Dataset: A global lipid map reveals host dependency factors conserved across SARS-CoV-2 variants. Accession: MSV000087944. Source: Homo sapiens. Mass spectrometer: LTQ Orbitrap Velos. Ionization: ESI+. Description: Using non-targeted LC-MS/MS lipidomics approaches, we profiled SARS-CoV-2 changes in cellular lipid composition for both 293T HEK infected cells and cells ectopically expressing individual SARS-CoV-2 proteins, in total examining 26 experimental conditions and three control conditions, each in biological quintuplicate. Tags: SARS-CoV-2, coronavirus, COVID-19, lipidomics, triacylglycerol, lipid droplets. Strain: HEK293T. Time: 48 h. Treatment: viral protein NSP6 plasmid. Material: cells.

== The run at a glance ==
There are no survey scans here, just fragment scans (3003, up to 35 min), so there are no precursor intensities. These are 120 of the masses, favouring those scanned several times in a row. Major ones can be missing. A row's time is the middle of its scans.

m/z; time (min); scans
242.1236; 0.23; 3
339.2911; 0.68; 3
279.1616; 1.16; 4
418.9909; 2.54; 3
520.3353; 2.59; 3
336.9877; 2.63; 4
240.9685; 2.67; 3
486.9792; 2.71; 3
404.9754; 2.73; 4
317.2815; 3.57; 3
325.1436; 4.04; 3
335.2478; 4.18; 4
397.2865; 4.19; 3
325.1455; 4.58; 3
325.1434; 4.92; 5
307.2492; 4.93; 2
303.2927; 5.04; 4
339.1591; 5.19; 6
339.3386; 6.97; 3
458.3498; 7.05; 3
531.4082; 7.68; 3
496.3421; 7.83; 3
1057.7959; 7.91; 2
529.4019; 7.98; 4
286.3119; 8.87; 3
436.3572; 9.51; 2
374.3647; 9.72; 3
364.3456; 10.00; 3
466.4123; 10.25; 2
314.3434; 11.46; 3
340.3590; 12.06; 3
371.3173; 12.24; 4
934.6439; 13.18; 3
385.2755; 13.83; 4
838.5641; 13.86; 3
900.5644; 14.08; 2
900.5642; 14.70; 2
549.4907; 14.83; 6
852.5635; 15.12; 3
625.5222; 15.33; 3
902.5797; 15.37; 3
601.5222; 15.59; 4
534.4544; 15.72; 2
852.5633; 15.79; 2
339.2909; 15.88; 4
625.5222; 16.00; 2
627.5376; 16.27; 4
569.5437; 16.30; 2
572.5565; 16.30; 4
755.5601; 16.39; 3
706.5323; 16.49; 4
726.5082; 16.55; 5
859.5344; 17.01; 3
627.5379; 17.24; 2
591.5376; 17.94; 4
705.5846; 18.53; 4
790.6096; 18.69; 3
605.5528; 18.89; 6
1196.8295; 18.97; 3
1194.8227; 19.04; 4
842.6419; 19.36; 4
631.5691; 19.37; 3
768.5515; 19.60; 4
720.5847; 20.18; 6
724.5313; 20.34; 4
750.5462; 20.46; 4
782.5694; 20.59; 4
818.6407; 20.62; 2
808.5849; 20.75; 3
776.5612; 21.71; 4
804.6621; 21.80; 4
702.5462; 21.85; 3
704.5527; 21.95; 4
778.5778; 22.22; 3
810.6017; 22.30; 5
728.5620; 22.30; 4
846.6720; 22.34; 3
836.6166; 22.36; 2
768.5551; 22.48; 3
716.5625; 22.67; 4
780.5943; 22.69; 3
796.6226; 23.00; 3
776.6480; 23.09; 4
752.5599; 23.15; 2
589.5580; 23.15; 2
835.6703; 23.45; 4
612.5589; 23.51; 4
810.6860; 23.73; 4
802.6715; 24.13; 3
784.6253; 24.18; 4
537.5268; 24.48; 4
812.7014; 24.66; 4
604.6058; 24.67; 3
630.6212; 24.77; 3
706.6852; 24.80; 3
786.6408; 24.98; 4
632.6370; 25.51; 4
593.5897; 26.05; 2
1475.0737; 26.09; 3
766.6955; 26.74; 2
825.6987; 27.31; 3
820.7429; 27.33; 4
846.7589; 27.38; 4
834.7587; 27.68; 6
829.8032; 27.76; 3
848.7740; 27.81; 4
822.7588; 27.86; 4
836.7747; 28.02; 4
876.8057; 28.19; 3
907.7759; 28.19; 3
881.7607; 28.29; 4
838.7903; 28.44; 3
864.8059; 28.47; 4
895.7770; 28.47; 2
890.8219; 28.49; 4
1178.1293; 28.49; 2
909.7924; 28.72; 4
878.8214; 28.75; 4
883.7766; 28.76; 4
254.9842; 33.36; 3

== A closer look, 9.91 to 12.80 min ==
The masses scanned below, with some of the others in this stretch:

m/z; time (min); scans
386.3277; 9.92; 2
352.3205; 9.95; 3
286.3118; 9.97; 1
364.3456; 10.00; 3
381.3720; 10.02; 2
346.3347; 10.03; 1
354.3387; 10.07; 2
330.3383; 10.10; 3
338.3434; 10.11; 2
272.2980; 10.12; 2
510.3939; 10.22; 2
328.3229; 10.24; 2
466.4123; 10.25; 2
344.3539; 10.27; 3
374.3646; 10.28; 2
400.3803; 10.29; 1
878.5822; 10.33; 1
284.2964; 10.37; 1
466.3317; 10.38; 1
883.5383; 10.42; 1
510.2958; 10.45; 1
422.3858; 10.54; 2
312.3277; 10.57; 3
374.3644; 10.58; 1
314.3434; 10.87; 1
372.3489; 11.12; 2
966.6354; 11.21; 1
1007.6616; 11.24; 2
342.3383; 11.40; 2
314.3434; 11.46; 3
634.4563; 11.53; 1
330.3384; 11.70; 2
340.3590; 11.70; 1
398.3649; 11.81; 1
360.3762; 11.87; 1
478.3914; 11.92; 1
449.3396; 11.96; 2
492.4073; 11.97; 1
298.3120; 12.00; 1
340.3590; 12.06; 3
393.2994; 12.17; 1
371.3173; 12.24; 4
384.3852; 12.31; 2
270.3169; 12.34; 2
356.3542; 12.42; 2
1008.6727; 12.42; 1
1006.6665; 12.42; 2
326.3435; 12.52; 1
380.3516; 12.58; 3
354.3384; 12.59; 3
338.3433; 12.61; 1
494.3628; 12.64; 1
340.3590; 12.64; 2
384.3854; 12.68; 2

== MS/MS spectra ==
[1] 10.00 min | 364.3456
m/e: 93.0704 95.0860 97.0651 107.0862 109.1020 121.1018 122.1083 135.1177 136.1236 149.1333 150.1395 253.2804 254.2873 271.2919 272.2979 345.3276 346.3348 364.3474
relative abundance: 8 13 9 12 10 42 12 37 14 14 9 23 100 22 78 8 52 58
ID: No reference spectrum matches. No formula scored well. Precursor loses H2O to 346.3348. Low-mass fragments fit 149.1333 C11H17+, 135.1177 C10H15+, 121.1018 C9H13+, 109.1020 C8H13+, 107.0862 C8H11+, 97.0651 C6H9O+, 95.0860 C7H11+, 93.0704 C7H9+.

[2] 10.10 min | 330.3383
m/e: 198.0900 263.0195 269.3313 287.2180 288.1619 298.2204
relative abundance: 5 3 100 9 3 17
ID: Best ion formula, uncertain: C20H44NO2+.

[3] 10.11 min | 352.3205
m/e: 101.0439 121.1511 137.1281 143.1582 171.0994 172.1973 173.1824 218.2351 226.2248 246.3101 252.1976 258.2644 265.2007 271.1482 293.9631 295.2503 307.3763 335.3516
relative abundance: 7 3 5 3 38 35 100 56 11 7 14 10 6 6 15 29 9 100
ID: Composition C20H43NNaO2+; not identified further. This ion alone may not settle the call. Much of the strong signal is not assigned to this ion.

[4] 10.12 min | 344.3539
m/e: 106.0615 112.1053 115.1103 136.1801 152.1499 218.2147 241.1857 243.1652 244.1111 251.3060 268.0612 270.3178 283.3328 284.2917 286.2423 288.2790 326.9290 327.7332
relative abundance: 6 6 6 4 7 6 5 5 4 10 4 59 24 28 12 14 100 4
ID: Best ion formula, uncertain: C21H46NO2+. Much of the strong signal is not assigned to this ion.

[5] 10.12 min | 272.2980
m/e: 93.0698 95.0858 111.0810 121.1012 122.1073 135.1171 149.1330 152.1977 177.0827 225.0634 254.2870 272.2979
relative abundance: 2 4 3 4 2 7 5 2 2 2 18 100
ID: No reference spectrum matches. No formula scored well. Precursor loses H2O to 254.2870.

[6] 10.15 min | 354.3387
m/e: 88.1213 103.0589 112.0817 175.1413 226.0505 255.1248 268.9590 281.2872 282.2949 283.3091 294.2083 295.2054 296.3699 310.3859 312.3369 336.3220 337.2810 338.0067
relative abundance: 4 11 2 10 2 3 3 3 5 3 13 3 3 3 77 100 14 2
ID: Best ion formula, uncertain: C22H44NO2+. This scan alone may not settle the call. Much of the strong signal is not assigned to this ion.

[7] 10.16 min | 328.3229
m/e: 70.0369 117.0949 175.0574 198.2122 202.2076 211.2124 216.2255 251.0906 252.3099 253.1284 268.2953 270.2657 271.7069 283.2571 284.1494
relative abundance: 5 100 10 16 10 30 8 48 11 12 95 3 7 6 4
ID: Best ion formula, uncertain: C20H42NO2+. Much of the strong signal is not assigned to this ion.

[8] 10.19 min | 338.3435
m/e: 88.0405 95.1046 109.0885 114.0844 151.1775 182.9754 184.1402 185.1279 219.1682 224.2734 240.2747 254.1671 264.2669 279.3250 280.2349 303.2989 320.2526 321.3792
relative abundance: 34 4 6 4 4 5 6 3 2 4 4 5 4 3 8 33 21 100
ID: Composition C22H44NO+; not identified further. This scan alone may not settle the call. Much of the strong signal is not assigned to this ion.

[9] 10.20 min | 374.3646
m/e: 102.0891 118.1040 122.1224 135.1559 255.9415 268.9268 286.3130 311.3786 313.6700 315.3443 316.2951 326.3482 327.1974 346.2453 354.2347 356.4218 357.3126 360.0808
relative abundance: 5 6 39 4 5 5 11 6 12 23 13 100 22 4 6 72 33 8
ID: Best ion formula, uncertain: C22H48NO3+. Much of the strong signal is not assigned to this ion.

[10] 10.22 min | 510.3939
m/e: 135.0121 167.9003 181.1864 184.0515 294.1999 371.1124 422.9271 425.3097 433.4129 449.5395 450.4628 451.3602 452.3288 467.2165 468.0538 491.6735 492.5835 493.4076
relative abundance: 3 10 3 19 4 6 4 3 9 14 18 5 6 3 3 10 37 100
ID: Best ion formula, uncertain: C26H57NO6P+. This scan alone may not settle the call. Much of the strong signal is not assigned to this ion.

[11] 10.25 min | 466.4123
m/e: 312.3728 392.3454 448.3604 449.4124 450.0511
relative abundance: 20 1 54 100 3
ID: Composition C25H56NO6+; not identified further. This scan alone may not settle the call. Much of the strong signal is not assigned to this ion.

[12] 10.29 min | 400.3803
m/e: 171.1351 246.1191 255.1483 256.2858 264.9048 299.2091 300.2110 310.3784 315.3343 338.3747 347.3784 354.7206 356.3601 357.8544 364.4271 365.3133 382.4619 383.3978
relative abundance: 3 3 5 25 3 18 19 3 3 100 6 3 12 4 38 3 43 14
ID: Best ion formula, uncertain: C24H50NO3+. Much of the strong signal is not assigned to this ion.

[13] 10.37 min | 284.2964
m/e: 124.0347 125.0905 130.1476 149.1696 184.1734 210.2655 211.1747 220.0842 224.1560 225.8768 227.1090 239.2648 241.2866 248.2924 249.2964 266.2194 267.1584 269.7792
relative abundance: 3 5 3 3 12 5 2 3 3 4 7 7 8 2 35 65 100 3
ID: Best ion formula, uncertain: C18H38NO+. Much of the strong signal is not assigned to this ion.

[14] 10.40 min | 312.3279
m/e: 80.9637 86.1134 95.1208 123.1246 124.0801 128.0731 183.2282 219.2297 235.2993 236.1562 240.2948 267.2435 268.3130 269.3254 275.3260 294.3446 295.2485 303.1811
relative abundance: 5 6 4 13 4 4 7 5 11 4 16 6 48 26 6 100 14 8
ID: Best ion formula, uncertain: C20H42NO+. This scan alone may not settle the call. Much of the strong signal is not assigned to this ion.

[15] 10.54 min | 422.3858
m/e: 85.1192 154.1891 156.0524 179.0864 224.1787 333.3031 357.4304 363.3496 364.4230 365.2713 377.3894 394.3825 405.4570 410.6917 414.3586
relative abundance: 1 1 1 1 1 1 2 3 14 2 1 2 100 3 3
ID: Best ion formula, uncertain: C23H52NO5+. This scan alone may not settle the call. Much of the strong signal is not assigned to this ion.

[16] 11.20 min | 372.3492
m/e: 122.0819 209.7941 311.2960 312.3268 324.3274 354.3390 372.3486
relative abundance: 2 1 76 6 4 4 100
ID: Composition C22H46NO3+; not identified further.
Peaks:
372.3486 precursor
354.3390 C22H44NO2+ loss of H2O
324.3274 C21H42NO+ loss of CH4O2
312.3268 C20H42NO+ loss of C2H4O2
311.2960 C20H39O2+ loss of C2H7NO

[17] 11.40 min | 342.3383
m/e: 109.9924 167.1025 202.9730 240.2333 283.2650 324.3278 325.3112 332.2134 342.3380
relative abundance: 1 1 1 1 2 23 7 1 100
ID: C21H44NO2+; most likely C21H43NO2 as [M+H]+. No structure assigned.
Peaks:
342.3380 precursor
325.3112 C21H41O2+ loss of NH3
324.3278 C21H42NO+ loss of H2O
283.2650 C18H35O2+ loss of C3H9N
240.2333 C15H30NO+

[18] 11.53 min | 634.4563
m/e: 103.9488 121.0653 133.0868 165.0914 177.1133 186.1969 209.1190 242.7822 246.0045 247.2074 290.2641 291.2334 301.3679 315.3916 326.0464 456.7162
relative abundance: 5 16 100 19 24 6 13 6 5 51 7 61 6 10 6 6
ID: [M+NH4]+ of C33H60O10: Nonoxynol-9, CCCCCCCCCc1ccc(OCCOCCOCCOCCOCCOCCOCCOCCOCCO)cc1, or an isomer much like it.
Structure candidates for C33H60O10 [M+NH4]+, most likely first:
0.32 Nonoxynol-9, CCCCCCCCCc1ccc(OCCOCCOCCOCCOCCOCCOCCOCCOCCO)cc1
0.06 CCC(C)CC(C)(CC)c1ccc(OCCOCCOCCOCCOCCOCCOCCOCCOCCO)cc1
0.05 CCC(C)CCC(CC)c1ccc(OCCOCCOCCOCCOCCOCCOCCOCCOCCO)cc1
0.04 CCCCCCC(C)(C)c1ccc(OCCOCCOCCOCCOCCOCCOCCOCCOCCO)cc1
0.53 something else
Peaks:
291.2334 C19H31O2+
247.2074 C17H27O+
209.1190 C12H17O3+
177.1133 C8H17O4+
165.0914 C10H13O2+
133.0868 C6H13O3+
121.0653 C8H9O+

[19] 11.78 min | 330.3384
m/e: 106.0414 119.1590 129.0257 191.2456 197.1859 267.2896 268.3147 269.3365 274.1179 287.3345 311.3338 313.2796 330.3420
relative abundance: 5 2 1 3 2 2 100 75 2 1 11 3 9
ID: Composition C20H44NO2+; not identified further.

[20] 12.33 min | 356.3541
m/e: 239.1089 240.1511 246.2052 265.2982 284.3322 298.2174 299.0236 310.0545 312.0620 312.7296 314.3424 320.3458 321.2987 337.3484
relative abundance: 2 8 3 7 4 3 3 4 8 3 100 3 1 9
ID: Composition C22H46NO2+; not identified further.
Peaks:
314.3424 C20H44NO+ loss of C2H2O
284.3322 C19H42N+ loss of C3H4O2

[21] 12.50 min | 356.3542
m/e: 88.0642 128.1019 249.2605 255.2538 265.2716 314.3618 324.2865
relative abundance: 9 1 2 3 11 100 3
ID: Composition C22H46NO2+; not identified further. Much of the strong signal is not assigned to this ion.

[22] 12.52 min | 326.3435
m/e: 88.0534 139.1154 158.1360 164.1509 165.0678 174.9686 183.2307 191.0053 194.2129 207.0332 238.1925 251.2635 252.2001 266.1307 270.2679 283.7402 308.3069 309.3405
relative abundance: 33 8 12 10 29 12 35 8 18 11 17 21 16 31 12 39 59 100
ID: Best ion formula, uncertain: C21H44NO+. This scan alone may not settle the call. Much of the strong signal is not assigned to this ion.

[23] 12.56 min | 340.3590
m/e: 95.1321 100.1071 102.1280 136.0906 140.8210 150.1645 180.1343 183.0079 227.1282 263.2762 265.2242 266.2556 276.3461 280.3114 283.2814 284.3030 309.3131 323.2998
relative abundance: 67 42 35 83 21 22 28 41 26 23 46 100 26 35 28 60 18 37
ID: Best ion formula, uncertain: C22H46NO+. Much of the strong signal is not assigned to this ion.

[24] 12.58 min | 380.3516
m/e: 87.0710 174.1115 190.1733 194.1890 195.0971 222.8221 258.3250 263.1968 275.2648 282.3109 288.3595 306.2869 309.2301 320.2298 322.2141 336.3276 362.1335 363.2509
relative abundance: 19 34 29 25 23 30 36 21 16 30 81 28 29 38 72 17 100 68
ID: Best ion formula, uncertain: C22H47NNaO2+. This ion alone may not settle the call. Much of the strong signal is not assigned to this ion.

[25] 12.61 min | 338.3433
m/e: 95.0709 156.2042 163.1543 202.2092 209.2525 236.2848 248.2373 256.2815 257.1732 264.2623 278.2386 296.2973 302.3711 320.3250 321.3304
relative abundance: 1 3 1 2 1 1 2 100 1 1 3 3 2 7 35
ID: Best ion formula, uncertain: C22H44NO+. This scan alone may not settle the call. Much of the strong signal is not assigned to this ion.

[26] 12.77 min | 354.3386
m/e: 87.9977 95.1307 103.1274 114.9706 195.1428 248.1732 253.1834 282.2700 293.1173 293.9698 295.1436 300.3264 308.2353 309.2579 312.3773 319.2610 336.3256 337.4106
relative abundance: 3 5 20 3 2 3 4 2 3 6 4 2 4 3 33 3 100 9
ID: Best ion formula, uncertain: C22H44NO2+.

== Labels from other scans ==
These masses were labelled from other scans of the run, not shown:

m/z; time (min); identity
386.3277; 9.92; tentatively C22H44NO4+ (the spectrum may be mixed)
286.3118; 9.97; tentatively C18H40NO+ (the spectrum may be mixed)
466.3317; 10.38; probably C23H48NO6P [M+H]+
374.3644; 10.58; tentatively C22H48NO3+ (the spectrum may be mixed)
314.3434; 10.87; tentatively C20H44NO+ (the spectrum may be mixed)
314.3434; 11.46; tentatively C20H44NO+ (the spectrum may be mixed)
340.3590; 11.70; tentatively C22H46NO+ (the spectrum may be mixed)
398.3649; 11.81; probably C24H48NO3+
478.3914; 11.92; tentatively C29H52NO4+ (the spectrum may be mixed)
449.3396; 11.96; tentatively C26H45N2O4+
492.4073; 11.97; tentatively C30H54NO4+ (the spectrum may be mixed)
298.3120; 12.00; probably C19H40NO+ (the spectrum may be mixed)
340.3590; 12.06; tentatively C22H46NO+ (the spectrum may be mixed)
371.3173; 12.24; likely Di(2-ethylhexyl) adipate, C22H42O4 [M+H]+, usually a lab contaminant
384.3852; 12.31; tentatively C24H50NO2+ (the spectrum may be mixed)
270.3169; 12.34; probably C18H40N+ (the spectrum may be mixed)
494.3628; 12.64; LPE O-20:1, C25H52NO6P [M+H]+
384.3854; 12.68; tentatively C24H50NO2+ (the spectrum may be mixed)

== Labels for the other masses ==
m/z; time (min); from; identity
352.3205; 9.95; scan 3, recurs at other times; probably C20H43NNaO2+ (the spectrum may be mixed) (perhaps background, or a peak's tail)
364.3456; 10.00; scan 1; no label
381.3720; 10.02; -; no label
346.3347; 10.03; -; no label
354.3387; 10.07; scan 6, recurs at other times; tentatively C22H44NO2+ (the spectrum may be mixed) (perhaps background, or a peak's tail)
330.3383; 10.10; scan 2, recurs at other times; tentatively C20H44NO2+ (perhaps background, or a peak's tail)
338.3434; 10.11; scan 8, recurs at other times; probably C22H44NO+ (the spectrum may be mixed) (perhaps background, or a peak's tail)
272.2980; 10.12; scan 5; no label
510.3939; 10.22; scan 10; tentatively C26H57NO6P+ (the spectrum may be mixed)
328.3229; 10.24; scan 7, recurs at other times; tentatively C20H42NO2+ (the spectrum may be mixed) (perhaps background, or a peak's tail)
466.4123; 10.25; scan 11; probably C25H56NO6+ (the spectrum may be mixed)
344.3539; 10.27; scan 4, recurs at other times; tentatively C21H46NO2+ (the spectrum may be mixed) (perhaps background, or a peak's tail)
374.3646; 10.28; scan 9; tentatively C22H48NO3+ (the spectrum may be mixed)
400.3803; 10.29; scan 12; tentatively C24H50NO3+ (the spectrum may be mixed)
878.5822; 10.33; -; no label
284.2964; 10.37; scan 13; tentatively C18H38NO+ (the spectrum may be mixed)
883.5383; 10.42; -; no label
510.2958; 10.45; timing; probably [M+2Na-H]+ of the molecule that gives 466.3317 (C23H48NO6P)
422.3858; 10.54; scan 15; tentatively C23H52NO5+ (the spectrum may be mixed)
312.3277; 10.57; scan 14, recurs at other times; tentatively C20H42NO+ (the spectrum may be mixed) (perhaps background, or a peak's tail)
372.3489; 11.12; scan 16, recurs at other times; C22H46NO3+ (perhaps background, or a peak's tail)
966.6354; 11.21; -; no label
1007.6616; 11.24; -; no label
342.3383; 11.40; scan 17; probably C21H43NO2 [M+H]+
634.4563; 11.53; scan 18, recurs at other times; Nonoxynol-9 or an isomer, C33H60O10 [M+NH4]+, usually a lab contaminant (perhaps background, or a peak's tail)
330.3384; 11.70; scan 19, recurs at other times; C20H44NO2+ (perhaps background, or a peak's tail)
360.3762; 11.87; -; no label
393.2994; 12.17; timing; probably [M+Na]+ of the molecule that gives 371.3173 (likely Di(2-ethylhexyl) adipate), usually a lab contaminant
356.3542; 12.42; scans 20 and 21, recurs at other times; C22H46NO2+ (perhaps background, or a peak's tail)
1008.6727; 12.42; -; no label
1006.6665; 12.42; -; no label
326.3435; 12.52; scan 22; tentatively C21H44NO+ (the spectrum may be mixed)
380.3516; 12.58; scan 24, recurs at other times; tentatively C22H47NNaO2+ (the spectrum may be mixed) (perhaps background, or a peak's tail)
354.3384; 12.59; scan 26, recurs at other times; tentatively C22H44NO2+ (perhaps background, or a peak's tail)
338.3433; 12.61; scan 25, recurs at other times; tentatively C22H44NO+ (the spectrum may be mixed) (perhaps background, or a peak's tail)
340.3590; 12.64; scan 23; tentatively C22H46NO+ (the spectrum may be mixed)

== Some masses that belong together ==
- At 10.38 min, 2 masses probably come from one molecule, C23H48NO6P: 466.3317 [M+H]+ and 510.2958 [M+2Na-H]+.
- At 12.24 min, 2 masses probably come from one molecule, likely Di(2-ethylhexyl) adipate (C22H42O4), usually a lab contaminant: 371.3173 [M+H]+ and 393.2994 [M+Na]+.